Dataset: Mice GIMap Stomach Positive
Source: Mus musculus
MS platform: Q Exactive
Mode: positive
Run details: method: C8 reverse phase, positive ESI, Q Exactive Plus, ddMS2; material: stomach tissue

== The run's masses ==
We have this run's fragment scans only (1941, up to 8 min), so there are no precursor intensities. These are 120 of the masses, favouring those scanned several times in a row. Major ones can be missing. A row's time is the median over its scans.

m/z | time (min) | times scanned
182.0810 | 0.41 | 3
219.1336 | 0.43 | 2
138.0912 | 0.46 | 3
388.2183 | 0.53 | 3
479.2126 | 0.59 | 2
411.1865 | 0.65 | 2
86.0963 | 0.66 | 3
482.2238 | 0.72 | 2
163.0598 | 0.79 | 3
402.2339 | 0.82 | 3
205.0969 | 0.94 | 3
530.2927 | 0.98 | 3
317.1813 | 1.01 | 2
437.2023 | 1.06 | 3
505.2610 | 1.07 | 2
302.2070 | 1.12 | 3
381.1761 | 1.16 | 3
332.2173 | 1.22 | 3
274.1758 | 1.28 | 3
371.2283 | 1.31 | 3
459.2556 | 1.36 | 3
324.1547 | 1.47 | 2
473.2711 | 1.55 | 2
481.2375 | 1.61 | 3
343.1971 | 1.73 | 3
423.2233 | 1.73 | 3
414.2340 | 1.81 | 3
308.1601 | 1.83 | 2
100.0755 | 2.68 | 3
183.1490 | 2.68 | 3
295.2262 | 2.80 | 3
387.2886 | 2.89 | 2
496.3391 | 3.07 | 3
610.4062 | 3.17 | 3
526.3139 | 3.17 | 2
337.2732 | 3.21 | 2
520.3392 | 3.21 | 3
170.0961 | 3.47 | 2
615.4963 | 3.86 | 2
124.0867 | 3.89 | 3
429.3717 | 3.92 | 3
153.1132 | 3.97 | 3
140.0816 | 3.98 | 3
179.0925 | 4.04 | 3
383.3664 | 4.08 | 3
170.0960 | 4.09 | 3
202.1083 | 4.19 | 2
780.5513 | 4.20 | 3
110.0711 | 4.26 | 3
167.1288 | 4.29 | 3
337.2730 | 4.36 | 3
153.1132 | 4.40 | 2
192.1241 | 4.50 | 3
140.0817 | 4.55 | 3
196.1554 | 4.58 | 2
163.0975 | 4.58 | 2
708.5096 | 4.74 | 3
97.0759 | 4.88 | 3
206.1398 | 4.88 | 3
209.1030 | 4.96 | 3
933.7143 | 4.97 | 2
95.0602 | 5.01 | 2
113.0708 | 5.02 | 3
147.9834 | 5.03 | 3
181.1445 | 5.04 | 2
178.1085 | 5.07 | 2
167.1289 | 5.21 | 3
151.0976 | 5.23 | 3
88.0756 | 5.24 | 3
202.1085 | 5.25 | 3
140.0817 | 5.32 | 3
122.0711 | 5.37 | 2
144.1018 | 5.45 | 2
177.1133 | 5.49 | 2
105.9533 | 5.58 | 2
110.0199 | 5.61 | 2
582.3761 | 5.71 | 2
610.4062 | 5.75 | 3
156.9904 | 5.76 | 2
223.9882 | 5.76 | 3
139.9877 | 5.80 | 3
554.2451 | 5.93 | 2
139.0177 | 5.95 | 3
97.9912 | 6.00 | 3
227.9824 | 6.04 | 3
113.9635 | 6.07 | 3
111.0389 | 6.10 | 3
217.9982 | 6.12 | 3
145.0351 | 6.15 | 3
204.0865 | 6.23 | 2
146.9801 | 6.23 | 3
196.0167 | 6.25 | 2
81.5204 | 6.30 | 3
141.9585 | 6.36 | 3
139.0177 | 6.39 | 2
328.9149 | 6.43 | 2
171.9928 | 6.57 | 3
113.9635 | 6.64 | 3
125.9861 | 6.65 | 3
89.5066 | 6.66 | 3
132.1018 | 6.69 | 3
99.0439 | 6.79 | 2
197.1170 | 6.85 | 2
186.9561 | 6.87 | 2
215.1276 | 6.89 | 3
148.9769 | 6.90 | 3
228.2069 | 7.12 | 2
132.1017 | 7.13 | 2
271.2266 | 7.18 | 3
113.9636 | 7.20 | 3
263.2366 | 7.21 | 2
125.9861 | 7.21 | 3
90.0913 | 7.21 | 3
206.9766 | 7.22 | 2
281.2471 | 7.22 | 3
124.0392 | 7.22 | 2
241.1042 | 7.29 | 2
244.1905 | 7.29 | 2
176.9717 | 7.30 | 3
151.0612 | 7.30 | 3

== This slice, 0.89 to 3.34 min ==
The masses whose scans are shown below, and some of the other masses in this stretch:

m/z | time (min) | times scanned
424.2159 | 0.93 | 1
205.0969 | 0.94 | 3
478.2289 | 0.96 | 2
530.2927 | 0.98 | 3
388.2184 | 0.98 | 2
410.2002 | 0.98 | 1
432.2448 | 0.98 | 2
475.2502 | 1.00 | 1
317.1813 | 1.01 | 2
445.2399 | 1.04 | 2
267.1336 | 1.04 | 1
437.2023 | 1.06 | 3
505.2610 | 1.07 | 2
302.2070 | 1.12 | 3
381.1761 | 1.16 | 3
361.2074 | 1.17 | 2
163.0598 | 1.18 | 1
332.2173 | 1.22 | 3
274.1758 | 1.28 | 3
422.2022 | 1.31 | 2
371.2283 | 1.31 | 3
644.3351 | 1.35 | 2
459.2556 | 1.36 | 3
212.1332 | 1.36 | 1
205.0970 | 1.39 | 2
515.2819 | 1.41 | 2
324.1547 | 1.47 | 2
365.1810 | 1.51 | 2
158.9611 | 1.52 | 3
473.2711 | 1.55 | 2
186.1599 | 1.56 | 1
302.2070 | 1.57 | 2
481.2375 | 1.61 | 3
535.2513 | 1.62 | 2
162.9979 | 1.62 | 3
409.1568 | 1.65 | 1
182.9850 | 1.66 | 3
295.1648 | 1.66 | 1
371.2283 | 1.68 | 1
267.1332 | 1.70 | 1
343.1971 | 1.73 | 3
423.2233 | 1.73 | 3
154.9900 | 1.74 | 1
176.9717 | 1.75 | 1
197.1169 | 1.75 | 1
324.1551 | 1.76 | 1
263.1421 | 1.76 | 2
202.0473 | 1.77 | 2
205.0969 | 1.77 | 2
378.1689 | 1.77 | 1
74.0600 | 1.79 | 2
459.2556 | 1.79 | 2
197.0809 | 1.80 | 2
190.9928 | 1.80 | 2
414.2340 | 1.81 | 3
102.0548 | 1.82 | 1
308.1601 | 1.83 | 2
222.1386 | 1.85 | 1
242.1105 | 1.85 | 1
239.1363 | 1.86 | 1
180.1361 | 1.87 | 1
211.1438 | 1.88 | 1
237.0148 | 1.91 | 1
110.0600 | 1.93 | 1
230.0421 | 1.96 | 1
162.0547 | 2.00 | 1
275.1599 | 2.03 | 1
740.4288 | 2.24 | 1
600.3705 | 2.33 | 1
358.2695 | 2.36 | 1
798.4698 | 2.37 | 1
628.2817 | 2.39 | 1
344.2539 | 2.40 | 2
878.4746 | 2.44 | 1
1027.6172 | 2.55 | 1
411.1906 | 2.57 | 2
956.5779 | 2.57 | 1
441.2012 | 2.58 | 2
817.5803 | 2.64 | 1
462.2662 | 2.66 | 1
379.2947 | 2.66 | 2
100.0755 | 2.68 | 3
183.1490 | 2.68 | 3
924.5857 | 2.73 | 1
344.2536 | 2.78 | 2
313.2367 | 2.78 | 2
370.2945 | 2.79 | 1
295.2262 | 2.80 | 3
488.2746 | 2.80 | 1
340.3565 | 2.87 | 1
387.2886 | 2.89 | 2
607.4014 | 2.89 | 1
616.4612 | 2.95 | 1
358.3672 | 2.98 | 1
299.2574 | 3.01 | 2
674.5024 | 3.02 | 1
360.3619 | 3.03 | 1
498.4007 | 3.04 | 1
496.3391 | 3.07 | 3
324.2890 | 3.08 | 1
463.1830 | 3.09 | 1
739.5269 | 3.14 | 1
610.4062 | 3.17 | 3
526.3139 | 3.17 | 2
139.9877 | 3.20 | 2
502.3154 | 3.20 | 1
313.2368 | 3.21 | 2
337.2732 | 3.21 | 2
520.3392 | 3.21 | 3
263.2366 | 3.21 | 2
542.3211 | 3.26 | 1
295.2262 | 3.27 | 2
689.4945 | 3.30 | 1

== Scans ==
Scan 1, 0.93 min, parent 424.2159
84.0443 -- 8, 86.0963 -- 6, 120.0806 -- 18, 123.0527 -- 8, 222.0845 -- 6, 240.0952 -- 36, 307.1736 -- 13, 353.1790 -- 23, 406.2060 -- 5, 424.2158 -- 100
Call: Assigned ions: 353.1790 C14H26N4NaO5+, 307.1736 C13H24N4NaO3+, 240.0952 C8H15N3NaO4+, 123.0527 C4H8N2NaO+, 120.0806 C8H10N+, 84.0443 C4H6NO+. C17H31N5NaO6+; most likely C17H31N5O6 as [M+Na]+. No structure assigned. Confidence 0.96.
Candidates for C17H31N5O6 [M+Na]+, with the chance of each: CCC(C)C(NC(=O)C(C)NC(=O)C(N)CCC(N)=O)C(=O)NC(C)C(=O)O (in silico) (14%); CC(C)CC(NC(=O)C(C)NC(=O)C(N)CCC(N)=O)C(=O)NC(C)C(=O)O (in silico) (5%); something else (81%)

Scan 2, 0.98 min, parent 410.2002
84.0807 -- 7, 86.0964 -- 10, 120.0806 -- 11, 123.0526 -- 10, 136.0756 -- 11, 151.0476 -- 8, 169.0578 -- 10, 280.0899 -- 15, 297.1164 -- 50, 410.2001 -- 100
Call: Assigned ions: 297.1164 C10H18N4NaO5+, 280.0899 C10H15N3NaO5+, 136.0756 C8H10NO+, 123.0526 C4H8N2NaO+, 120.0806 C8H10N+, 86.0964 C5H12N+. C16H29N5NaO6+; most likely C16H29N5O6 as [M+Na]+. No structure assigned. Confidence 0.92.

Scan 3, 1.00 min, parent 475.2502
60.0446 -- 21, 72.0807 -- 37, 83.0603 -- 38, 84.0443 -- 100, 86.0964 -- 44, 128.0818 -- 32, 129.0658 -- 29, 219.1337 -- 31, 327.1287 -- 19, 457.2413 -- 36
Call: Assigned ions: 86.0964 C5H12N+, 84.0443 C4H6NO+, 83.0603 C4H7N2+. C19H35N6O8+; most likely C19H34N6O8 as [M+H]+. No structure assigned. Confidence 0.99.
Candidates for C19H34N6O8 [M+H]+, with the chance of each: CC(C)CC(NC(=O)C(CO)NC(=O)C(CCC(N)=O)NC(=O)C(N)CCC(N)=O)C(=O)O (in silico) (11%); CCC(C)C(NC(=O)C(CO)NC(=O)C(CCC(N)=O)NC(=O)C(N)CCC(N)=O)C(=O)O (in silico) (6%); something else (83%)

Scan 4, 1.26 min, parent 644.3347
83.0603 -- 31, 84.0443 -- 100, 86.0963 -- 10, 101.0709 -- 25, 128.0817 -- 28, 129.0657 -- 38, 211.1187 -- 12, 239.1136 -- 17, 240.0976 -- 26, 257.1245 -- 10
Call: Fragments: 129.0657 C5H9N2O2+, 128.0817 C5H10N3O+, 84.0443 C4H6NO+, 83.0603 C4H7N2+. C26H46N9O10+; most likely C26H45N9O10 as [M+H]+. No structure assigned. Confidence 0.97. Class: Carboxylic acids and derivatives.
Candidates for C26H45N9O10 [M+H]+, with the chance of each: CC(C)CC(NC(=O)C(CCC(N)=O)NC(=O)C(CCC(N)=O)NC(=O)C(CCC(N)=O)NC(=O)C(N)CCC(N)=O)C(=O)O (in silico) (19%); something else (81%)

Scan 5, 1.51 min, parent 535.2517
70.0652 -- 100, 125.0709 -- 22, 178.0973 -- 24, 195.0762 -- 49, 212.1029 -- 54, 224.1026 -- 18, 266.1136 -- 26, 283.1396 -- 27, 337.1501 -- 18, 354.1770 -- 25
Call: Fragments: 354.1770 C15H24N5O5+, 283.1396 C12H19N4O4+, 266.1136 C12H16N3O4+, 212.1029 C9H14N3O3+, 195.0762 C9H11N2O3+, 70.0652 C4H8N+. C24H35N6O8+; most likely C24H34N6O8 as [M+H]+. No structure assigned. Confidence 0.98.
Candidates for C24H34N6O8 [M+H]+, with the chance of each: CC(NC(=O)C(C)NC(=O)C1CCCN1C(=O)C(N)CC(N)=O)C(=O)NC(Cc1ccc(O)cc1)C(=O)O (in silico) (23%); something else (77%)

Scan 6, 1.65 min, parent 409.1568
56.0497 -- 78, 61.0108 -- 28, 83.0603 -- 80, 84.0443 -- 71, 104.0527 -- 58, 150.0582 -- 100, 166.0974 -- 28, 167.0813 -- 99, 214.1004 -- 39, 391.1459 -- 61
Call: Neutral losses: H2O to 391.1459. Fragment formulas: 167.0813 C8H11N2O2+, 150.0582 C5H12NO2S+, 83.0603 C4H7N2+, 56.0497 C3H6N+. Likely Gln-Met-Met, CSCCC(NC(=O)C(CCSC)NC(=O)C(N)CCC(N)=O)C(=O)O or a close isomer (C15H28N4O5S2, [M+H]+). Confidence 0.70.

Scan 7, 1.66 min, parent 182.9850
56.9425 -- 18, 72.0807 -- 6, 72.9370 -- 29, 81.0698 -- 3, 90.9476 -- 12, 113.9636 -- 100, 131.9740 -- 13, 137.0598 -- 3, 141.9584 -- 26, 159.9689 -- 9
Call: Reads as inorganic or metal-containing ion. Confidence 0.80.

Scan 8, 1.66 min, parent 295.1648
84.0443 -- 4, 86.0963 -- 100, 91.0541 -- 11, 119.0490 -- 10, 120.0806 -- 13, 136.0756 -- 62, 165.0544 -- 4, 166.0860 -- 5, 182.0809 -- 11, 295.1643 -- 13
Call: Fragments: 136.0756 C8H10NO+, 120.0806 C8H10N+, 91.0541 C7H7+, 86.0963 C5H12N+. Level 3: C15H22N2O4 | [M+H]+ | Ile-Tyr or isomer | CCC(C)C(N)C(=O)NC(Cc1ccc(O)cc1)C(=O)O

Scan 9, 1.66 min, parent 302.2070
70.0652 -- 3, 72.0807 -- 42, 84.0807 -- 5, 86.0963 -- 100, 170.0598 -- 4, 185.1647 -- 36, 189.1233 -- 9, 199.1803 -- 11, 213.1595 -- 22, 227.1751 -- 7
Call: Assigned ions: 185.1647 C10H21N2O+, 86.0963 C5H12N+, 72.0807 C4H10N+. [M+H]+ of C14H27N3O4; a weak lead is Ile-Val-Ala, CCC(C)C(N)C(=O)NC(C(=O)NC(C)C(=O)O)C(C)C or something close to it. Confidence 0.51.
Candidates for C14H27N3O4 [M+H]+, with the chance of each: Ile-Val-Ala, CCC(C)C(N)C(=O)NC(C(=O)NC(C)C(=O)O)C(C)C (24%); Val-Ile-Ala, CCC(C)C(NC(=O)C(N)C(C)C)C(=O)NC(C)C(=O)O (4%); Leu-Val-Ala, CC(C)CC(N)C(=O)NC(C(=O)NC(C)C(=O)O)C(C)C (3%); something else (69%)

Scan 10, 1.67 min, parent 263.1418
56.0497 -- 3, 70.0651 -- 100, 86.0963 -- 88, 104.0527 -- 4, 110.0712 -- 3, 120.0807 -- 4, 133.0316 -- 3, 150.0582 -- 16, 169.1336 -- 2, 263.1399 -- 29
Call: Fragments: 150.0582 C5H12NO2S+, 86.0963 C5H12N+, 70.0651 C4H8N+. C11H23N2O3S+; most likely C11H22N2O3S as [M+H]+. No structure assigned. Confidence 0.94.
Candidates for C11H22N2O3S [M+H]+, with the chance of each: Leu-met, CSCCC(NC(=O)C(N)CC(C)C)C(=O)O (17%); H-Ile-Met-OH, CCC(C)C(N)C(=O)NC(CCSC)C(=O)O (7%); something else (76%)

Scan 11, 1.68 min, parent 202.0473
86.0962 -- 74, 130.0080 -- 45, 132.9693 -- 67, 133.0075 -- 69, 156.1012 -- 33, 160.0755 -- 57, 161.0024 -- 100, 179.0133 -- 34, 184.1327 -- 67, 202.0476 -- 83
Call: Ion formula C9H9NNaO3+; adduct and structure open. Another ion of the same compound would help confirm this. Some main peaks are unassigned, so the spectrum may be mixed.

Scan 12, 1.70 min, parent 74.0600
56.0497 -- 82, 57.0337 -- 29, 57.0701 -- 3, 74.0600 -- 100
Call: Neutral losses: NH3 to 57.0337, H2O to 56.0497. Fragments: 57.0337 C3H5O+, 56.0497 C3H6N+. C3H8NO+; most likely C3H7NO as [M+H]+. No structure assigned. Confidence 0.92.
Candidates for C3H7NO [M+H]+, with the chance of each: Aminoacetone, CC(=O)CN (32%); something else (68%)

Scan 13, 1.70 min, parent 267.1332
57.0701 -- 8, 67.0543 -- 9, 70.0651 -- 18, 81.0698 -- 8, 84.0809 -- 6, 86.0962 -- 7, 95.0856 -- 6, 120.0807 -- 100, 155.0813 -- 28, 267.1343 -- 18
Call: Peaks explained: 155.0813 C7H11N2O2+, 120.0807 C8H10N+, 70.0651 C4H8N+, 67.0543 C5H7+. Ion formula probably C13H19N2O4+. Confidence 0.79.

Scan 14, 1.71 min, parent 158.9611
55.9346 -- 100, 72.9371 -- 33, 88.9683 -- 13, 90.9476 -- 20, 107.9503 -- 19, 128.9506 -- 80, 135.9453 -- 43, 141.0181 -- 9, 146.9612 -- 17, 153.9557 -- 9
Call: Reads as inorganic or metal-containing ion. Confidence 0.80.

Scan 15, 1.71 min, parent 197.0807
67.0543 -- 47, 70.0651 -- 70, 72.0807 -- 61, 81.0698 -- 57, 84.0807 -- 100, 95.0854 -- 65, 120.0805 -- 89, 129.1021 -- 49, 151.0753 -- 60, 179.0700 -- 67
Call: Neutral losses: H2O to 179.0700, CH2O2 to 151.0753. Low-mass fragments fit 151.0753 C9H11O2+, 120.0805 C8H10N+, 95.0854 C7H11+, 81.0698 C6H9+, 67.0543 C5H7+. Possible markers: 120.0805 (phenylalanine immonium). Formula: undetermined. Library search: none.

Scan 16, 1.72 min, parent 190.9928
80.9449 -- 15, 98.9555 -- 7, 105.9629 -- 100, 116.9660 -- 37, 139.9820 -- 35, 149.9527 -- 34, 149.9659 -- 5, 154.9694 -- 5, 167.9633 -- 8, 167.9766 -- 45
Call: Reads as inorganic or metal-containing ion. Confidence 0.80.

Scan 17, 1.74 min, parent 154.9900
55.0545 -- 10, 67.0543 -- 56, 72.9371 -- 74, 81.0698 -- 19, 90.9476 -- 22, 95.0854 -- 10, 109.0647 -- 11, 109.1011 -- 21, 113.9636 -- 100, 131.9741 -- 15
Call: Likely iron adduct ion: FeC4H7N2O+. Confidence 0.91.

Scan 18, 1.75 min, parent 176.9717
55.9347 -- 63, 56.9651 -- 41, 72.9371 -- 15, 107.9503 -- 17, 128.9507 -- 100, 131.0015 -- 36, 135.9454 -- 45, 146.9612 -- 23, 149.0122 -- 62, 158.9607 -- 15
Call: Reads as inorganic or metal-containing ion. Confidence 0.80.

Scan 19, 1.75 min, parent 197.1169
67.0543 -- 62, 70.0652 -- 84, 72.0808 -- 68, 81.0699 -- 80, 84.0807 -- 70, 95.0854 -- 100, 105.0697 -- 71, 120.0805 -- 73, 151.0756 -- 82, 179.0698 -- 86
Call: Neutral losses: C2H6O to 151.0756. Low-mass fragments fit 151.0756 C9H11O2+, 120.0805 C8H10N+, 105.0697 C8H9+, 95.0854 C7H11+, 81.0699 C6H9+. Possible markers: 120.0805 (phenylalanine immonium). Formula: undetermined. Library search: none.

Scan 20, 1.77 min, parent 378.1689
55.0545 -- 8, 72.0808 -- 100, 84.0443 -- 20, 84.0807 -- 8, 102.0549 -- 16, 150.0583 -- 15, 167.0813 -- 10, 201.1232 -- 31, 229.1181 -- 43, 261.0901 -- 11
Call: Assigned ions: 229.1181 C10H17N2O4+, 201.1232 C9H17N2O3+, 72.0808 C4H10N+. C15H28N3O6S+; most likely C15H27N3O6S as [M+H]+. No structure assigned. Confidence 0.99.
Candidates for C15H27N3O6S [M+H]+, with the chance of each: Val-Glu-Met, CSCCC(NC(=O)C(CCC(=O)O)NC(=O)C(N)C(C)C)C(=O)O (50%); something else (50%)

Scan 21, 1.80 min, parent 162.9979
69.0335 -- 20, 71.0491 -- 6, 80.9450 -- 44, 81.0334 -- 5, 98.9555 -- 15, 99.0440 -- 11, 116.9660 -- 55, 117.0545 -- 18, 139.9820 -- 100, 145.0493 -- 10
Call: Reads as inorganic or metal-containing ion. A better scan would help confirm this. Confidence 0.78.

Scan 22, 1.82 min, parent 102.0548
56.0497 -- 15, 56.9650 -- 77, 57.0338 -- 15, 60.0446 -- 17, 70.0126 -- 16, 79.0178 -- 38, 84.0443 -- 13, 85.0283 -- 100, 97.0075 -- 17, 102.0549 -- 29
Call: Neutral losses: NH3 to 85.0283, C2H2O to 60.0446, CH3NO to 57.0338, CH2O2 to 56.0497. Assigned ions: 85.0283 C4H5O2+, 84.0443 C4H6NO+, 60.0446 C2H6NO+, 57.0338 C3H5O+, 56.0497 C3H6N+. Ion formula probably C4H8NO2+. Confidence 0.67.

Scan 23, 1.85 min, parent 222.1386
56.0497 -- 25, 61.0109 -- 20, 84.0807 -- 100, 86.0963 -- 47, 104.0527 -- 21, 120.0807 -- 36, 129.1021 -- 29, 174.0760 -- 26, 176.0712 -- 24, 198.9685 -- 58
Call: Low-mass fragments fit 129.1021 C6H13N2O+, 86.0963 C5H12N+, 84.0807 C5H10N+, 56.0497 C3H6N+. Possible markers: 86.0963 (leucine or isoleucine immonium), 84.0807 (lysine or pipecolate immonium). Formula: undetermined. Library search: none.

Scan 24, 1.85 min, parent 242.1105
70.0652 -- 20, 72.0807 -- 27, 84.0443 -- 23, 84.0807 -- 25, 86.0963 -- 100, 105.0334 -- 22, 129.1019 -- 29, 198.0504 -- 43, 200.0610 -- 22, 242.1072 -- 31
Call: Low-mass fragments fit 129.1019 C6H13N2O+, 86.0963 C5H12N+, 84.0807 C5H10N+, 84.0443 C4H6NO+, 72.0807 C4H10N+. Possible markers: 86.0963 (leucine or isoleucine immonium), 84.0807 (lysine or pipecolate immonium), 84.0443 (glutamate or glutamine fragment). Formula: undetermined. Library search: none.

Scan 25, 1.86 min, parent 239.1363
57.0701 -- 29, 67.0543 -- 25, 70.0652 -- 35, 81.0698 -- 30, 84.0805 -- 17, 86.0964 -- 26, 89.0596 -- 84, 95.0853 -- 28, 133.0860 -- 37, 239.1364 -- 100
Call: Ion formula C10H20N2NaO3+; adduct and structure open. Another ion of the same compound would help confirm this. Confidence 0.92.

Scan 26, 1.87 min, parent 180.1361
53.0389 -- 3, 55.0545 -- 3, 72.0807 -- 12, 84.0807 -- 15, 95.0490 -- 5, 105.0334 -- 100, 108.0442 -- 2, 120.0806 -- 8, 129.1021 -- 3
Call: Low-mass fragments fit 120.0806 C8H10N+, 84.0807 C5H10N+, 72.0807 C4H10N+. Formula: undetermined. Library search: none.

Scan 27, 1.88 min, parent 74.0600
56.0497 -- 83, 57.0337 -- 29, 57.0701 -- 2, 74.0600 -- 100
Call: Neutral losses: NH3 to 57.0337, H2O to 56.0497. Assigned ions: 57.0337 C3H5O+, 56.0497 C3H6N+. [M+H]+ of C3H7NO; best candidate, uncertain: Aminoacetone, CC(=O)CN. Confidence 0.52.
Candidates for C3H7NO [M+H]+, with the chance of each: Aminoacetone, CC(=O)CN (52%); something else (48%)

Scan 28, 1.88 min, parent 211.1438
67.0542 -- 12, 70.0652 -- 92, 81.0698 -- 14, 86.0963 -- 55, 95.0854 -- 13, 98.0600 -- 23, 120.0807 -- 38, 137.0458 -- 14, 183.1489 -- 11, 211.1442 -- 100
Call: Neutral losses: CO to 183.1489, C3H9NO2 to 120.0807. Fragments: 120.0807 C8H10N+, 86.0963 C5H12N+, 70.0652 C4H8N+. Likely Cyclo(proline-leucine), CC(C)CC1NC(=O)C2CCCN2C1=O or a close isomer (C11H18N2O2, [M+H]+). Confidence 0.84.
Candidates for C11H18N2O2 [M+H]+, with the chance of each: Cyclo(proline-leucine), CC(C)CC1NC(=O)C2CCCN2C1=O (35%); something else (65%)

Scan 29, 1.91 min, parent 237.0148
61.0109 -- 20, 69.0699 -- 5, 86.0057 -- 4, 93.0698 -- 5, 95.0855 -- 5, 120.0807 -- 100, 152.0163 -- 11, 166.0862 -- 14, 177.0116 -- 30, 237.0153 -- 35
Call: Fragment formulas: 177.0116 C8H5N2OS+, 61.0109 C2H5S+. Ion formula C10H9N2OS2+; adduct and structure open. Some main peaks are unassigned, so the spectrum may be mixed.

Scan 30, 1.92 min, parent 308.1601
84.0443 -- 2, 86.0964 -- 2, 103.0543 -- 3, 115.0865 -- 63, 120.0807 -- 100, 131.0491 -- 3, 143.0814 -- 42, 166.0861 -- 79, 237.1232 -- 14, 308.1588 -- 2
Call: Fragments: 166.0861 C9H12NO2+, 120.0807 C8H10N+, 115.0865 C5H11N2O+. C15H22N3O4+; most likely C15H21N3O4 as [M+H]+. No structure assigned. Confidence 0.98.

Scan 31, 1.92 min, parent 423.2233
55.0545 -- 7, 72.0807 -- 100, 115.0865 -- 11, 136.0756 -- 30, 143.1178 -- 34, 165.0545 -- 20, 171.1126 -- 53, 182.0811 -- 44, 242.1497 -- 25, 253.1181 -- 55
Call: Fragments: 253.1181 C12H17N2O4+, 182.0811 C9H12NO3+, 171.1126 C8H15N2O2+, 72.0807 C4H10N+. Likely CC(NC(=O)C(C)NC(=O)C(N)C(C)C)C(=O)NC(Cc1ccc(O)cc1)C(=O)O or a close isomer (C20H30N4O6, [M+H]+). Confidence 0.77.

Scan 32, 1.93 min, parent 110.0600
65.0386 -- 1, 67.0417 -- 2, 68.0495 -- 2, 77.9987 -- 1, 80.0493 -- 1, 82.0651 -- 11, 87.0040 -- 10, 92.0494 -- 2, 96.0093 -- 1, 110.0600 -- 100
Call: Neutral losses: H2O to 92.0494, CO to 82.0651, C2H2O to 68.0495, CH3NO to 65.0386. Peaks explained: 92.0494 C6H6N+, 82.0651 C5H8N+, 68.0495 C4H6N+. Ion formula probably C6H8NO+. Confidence 0.89.

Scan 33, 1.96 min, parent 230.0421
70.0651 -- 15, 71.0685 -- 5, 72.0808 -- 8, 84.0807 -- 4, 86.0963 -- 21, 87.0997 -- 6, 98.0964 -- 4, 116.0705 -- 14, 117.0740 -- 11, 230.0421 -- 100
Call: Ion formula C10H9NNaO4+; adduct and structure open. Another ion of the same compound would help confirm this.

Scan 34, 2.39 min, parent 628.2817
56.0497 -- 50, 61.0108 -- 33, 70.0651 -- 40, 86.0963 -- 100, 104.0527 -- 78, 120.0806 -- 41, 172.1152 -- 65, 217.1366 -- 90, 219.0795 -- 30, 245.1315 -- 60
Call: Ion formula probably C28H46N5O7S2+. Confidence 0.54.
Candidates for C28H45N5O7S2 [M+H]+, with the chance of each: CCC(C)C(NC(=O)C(N)CCSC)C(=O)NC(CCSC)C(=O)NC(Cc1ccccc1)C(=O)NC(CO)C(=O)O (in silico) (11%); something else (89%)

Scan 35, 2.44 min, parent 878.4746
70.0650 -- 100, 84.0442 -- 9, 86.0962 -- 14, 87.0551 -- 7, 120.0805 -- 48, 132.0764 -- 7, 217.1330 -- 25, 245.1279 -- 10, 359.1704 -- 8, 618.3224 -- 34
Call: Fragment formulas: 618.3224 C29H44N7O8+, 120.0805 C8H10N+, 70.0650 C4H8N+. C44H64N9O10+; most likely C44H63N9O10 as [M+H]+. No structure assigned. Confidence 0.91.

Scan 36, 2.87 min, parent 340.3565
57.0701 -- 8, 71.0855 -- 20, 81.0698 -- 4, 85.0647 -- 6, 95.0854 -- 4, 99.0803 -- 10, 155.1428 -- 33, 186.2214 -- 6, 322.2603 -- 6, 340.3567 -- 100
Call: Fragments: 155.1428 C10H19O+, 99.0803 C6H11O+, 71.0855 C5H11+. Ion formula probably C22H46NO+. Confidence 0.82.
Candidates for C22H46NO [M]+, with the chance of each: CCCCCCCCCC[N+](C)(C)CCCCC(=O)CCCCC (in silico) (15%); something else (85%)

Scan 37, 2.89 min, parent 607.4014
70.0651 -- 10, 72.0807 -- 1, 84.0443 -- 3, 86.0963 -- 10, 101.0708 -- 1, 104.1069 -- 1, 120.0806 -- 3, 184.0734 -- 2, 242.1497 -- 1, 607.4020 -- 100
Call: Low-mass fragments fit 120.0806 C8H10N+, 86.0963 C5H12N+, 84.0443 C4H6NO+, 72.0807 C4H10N+, 70.0651 C4H8N+. Possible markers: 120.0806 (phenylalanine immonium), 84.0443 (glutamate or glutamine fragment), 70.0651 (proline immonium). Candidate ion formulas, none certain: C27H55N6O9+ 0.10. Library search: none.

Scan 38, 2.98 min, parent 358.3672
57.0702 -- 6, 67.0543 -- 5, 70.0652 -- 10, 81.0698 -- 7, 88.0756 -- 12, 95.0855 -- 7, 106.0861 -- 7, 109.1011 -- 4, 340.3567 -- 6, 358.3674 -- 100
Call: Neutral losses: H2O to 340.3567. Ion formula probably C22H48NO2+. This spectrum alone may not be enough to confirm it. Confidence 0.60.

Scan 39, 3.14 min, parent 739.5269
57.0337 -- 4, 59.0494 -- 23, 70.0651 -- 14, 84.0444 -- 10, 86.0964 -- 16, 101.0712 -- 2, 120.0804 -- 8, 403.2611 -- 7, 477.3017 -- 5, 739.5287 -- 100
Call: Low-mass fragments fit 120.0804 C8H10N+, 86.0964 C5H12N+, 84.0444 C4H6NO+, 70.0651 C4H8N+, 59.0494 C3H7O+. Possible markers: 120.0804 (phenylalanine immonium), 84.0444 (glutamate or glutamine fragment), 70.0651 (proline immonium). Formula: undetermined. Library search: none.

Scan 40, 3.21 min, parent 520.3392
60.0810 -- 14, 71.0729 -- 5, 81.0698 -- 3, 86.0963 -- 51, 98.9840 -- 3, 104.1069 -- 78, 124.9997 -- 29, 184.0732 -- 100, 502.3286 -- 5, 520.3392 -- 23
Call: Assigned product ions: 184.0732 C5H15NO4P+, 104.1069 C5H14NO+, 86.0963 C5H12N+. lysophosphatidylcholine; LPC 18:2; C26H50NO7P; [M+H]+.

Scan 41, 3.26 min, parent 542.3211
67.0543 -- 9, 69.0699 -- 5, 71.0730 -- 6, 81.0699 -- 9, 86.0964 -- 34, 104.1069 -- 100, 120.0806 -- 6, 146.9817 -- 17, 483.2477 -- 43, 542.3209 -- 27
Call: Elutes with scan 40, and the two masses fit one molecule, C26H50NO7P, as [M+H]+ there and [M+Na]+ here. The ion is then C26H50NNaO7P+.

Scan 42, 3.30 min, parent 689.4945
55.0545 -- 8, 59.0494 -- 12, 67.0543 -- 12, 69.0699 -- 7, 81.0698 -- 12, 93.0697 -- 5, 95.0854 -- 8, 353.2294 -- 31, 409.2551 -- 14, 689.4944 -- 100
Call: Low-mass fragments fit 95.0854 C7H11+, 81.0698 C6H9+, 67.0543 C5H7+, 59.0494 C3H7O+, 55.0545 C4H7+. Formula: undetermined. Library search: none.

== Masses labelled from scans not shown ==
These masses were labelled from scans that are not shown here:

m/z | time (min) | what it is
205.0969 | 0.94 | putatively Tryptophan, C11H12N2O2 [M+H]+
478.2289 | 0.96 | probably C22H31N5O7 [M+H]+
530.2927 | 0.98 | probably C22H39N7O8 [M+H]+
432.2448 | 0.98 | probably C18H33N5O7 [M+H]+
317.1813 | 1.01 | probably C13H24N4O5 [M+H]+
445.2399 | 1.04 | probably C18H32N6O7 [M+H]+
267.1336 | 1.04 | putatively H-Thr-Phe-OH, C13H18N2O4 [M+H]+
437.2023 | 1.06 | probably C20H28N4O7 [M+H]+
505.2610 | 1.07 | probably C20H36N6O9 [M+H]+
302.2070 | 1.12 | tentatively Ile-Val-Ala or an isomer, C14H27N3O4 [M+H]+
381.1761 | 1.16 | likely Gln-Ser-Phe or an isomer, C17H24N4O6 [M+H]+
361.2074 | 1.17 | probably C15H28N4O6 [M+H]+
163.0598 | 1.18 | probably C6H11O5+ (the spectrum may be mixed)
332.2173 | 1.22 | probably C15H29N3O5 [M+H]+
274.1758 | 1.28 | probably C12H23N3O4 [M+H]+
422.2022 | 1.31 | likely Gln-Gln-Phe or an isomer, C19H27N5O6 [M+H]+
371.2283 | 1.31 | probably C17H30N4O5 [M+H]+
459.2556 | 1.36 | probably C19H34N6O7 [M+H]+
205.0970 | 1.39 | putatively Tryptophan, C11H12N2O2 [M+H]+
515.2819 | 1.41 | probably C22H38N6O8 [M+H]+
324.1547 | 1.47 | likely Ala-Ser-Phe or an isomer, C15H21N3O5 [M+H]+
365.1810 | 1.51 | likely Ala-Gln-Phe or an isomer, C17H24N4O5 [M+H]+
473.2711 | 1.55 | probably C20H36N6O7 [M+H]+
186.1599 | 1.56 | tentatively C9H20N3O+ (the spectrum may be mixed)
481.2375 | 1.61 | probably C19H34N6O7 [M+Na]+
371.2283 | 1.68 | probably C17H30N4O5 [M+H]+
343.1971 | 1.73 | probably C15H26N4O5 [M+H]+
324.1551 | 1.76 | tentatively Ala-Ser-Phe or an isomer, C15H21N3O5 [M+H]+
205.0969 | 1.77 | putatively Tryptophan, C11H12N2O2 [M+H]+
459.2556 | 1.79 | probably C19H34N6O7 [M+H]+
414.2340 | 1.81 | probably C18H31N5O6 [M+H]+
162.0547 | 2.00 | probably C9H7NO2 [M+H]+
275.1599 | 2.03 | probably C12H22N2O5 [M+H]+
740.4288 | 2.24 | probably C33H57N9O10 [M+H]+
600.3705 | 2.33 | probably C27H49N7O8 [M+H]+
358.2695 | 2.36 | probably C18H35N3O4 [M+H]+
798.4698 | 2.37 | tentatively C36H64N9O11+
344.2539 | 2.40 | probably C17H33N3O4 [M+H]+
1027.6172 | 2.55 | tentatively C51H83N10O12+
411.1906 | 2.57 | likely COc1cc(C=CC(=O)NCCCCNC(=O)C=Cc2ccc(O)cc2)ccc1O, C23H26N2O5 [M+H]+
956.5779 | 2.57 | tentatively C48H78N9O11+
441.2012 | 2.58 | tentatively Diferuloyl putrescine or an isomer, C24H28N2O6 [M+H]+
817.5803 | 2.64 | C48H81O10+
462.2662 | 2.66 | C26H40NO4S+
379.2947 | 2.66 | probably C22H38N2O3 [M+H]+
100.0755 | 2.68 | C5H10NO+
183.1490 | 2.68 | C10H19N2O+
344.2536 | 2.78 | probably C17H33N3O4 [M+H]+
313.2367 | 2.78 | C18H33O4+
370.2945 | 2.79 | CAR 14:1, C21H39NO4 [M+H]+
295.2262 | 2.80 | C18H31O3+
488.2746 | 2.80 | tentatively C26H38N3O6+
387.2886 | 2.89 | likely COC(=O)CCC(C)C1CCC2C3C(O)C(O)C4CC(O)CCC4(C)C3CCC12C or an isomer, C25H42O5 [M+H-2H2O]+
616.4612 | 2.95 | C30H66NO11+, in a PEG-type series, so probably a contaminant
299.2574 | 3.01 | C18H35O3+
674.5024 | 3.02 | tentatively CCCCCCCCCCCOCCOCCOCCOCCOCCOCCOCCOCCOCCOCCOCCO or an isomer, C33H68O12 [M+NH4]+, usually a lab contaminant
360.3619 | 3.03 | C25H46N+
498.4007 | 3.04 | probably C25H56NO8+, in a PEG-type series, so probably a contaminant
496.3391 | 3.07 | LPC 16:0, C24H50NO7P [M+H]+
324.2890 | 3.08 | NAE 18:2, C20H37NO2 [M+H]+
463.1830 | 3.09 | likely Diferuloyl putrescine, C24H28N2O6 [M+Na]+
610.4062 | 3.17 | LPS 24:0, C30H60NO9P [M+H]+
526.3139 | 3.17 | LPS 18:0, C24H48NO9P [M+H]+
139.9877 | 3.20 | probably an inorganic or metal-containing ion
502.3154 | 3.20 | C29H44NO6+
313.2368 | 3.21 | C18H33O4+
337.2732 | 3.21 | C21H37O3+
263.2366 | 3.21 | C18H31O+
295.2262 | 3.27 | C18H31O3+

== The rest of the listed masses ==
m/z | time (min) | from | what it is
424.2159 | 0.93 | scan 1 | probably C17H31N5O6 [M+Na]+
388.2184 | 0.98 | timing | probably [M+H]+ of the molecule that gives 410.2002 (C16H29N5O6)
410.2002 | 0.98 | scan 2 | probably C16H29N5O6 [M+Na]+
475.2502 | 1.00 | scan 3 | probably C19H34N6O8 [M+H]+
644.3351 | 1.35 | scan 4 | probably C26H45N9O10 [M+H]+
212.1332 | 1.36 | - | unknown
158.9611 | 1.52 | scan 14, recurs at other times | probably an inorganic or metal-containing ion (perhaps background, or a peak's tail)
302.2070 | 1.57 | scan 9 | tentatively Ile-Val-Ala or an isomer, C14H27N3O4 [M+H]+
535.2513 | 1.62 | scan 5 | probably C24H34N6O8 [M+H]+
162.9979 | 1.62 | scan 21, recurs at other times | probably an inorganic or metal-containing ion (perhaps background, or a peak's tail)
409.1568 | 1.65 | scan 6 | likely Gln-Met-Met or an isomer, C15H28N4O5S2 [M+H]+
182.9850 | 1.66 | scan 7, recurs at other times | probably an inorganic or metal-containing ion (perhaps background, or a peak's tail)
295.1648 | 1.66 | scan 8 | tentatively Ile-Tyr or an isomer, C15H22N2O4 [M+H]+
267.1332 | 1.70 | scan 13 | tentatively C13H19N2O4+
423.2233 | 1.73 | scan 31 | likely CC(NC(=O)C(C)NC(=O)C(N)C(C)C)C(=O)NC(Cc1ccc(O)cc1)C(=O)O or an isomer, C20H30N4O6 [M+H]+
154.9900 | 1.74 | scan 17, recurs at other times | probably an iron adduct ion (perhaps background, or a peak's tail)
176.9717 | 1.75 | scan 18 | probably an inorganic or metal-containing ion
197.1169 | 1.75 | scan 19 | unknown
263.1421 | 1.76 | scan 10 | probably C11H22N2O3S [M+H]+
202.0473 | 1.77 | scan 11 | probably C9H9NNaO3+ (the spectrum may be mixed)
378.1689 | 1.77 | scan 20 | probably C15H27N3O6S [M+H]+
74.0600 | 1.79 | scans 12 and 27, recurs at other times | tentatively Aminoacetone, C3H7NO [M+H]+ (perhaps background, or a peak's tail)
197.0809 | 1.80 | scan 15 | unknown
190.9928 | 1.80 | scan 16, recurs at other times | probably an inorganic or metal-containing ion (perhaps background, or a peak's tail)
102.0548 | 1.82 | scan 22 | tentatively C4H8NO2+
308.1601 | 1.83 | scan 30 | probably C15H21N3O4 [M+H]+
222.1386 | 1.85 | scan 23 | unknown
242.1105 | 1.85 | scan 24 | unknown
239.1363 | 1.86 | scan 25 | probably C10H20N2NaO3+
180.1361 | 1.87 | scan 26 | unknown
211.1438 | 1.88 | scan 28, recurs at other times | likely Cyclo(proline-leucine) or an isomer, C11H18N2O2 [M+H]+ (perhaps background, or a peak's tail)
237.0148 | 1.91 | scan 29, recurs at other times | probably C10H9N2OS2+ (the spectrum may be mixed) (perhaps background, or a peak's tail)
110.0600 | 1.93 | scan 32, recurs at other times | tentatively C6H8NO+ (perhaps background, or a peak's tail)
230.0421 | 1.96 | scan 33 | probably C10H9NNaO4+
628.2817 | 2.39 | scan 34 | tentatively C28H46N5O7S2+
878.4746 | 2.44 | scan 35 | probably C44H63N9O10 [M+H]+
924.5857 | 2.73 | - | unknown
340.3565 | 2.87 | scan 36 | tentatively C22H46NO+
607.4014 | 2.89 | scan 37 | unknown
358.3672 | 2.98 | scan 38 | tentatively C22H48NO2+
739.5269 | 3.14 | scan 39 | unknown
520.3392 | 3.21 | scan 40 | LPC 18:2, C26H50NO7P [M+H]+
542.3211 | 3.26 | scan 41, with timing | probably [M+Na]+ of the molecule that gives 520.3392 (LPC 18:2)
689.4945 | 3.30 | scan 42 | unknown

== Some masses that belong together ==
- At 0.98 min, 2 masses probably come from one molecule, C16H29N5O6: 410.2002 [M+Na]+ and 388.2184 [M+H]+.
- At 3.21 min, 2 masses probably come from one molecule, LPC 18:2 (C26H50NO7P): 520.3392 [M+H]+ and 542.3211 [M+Na]+.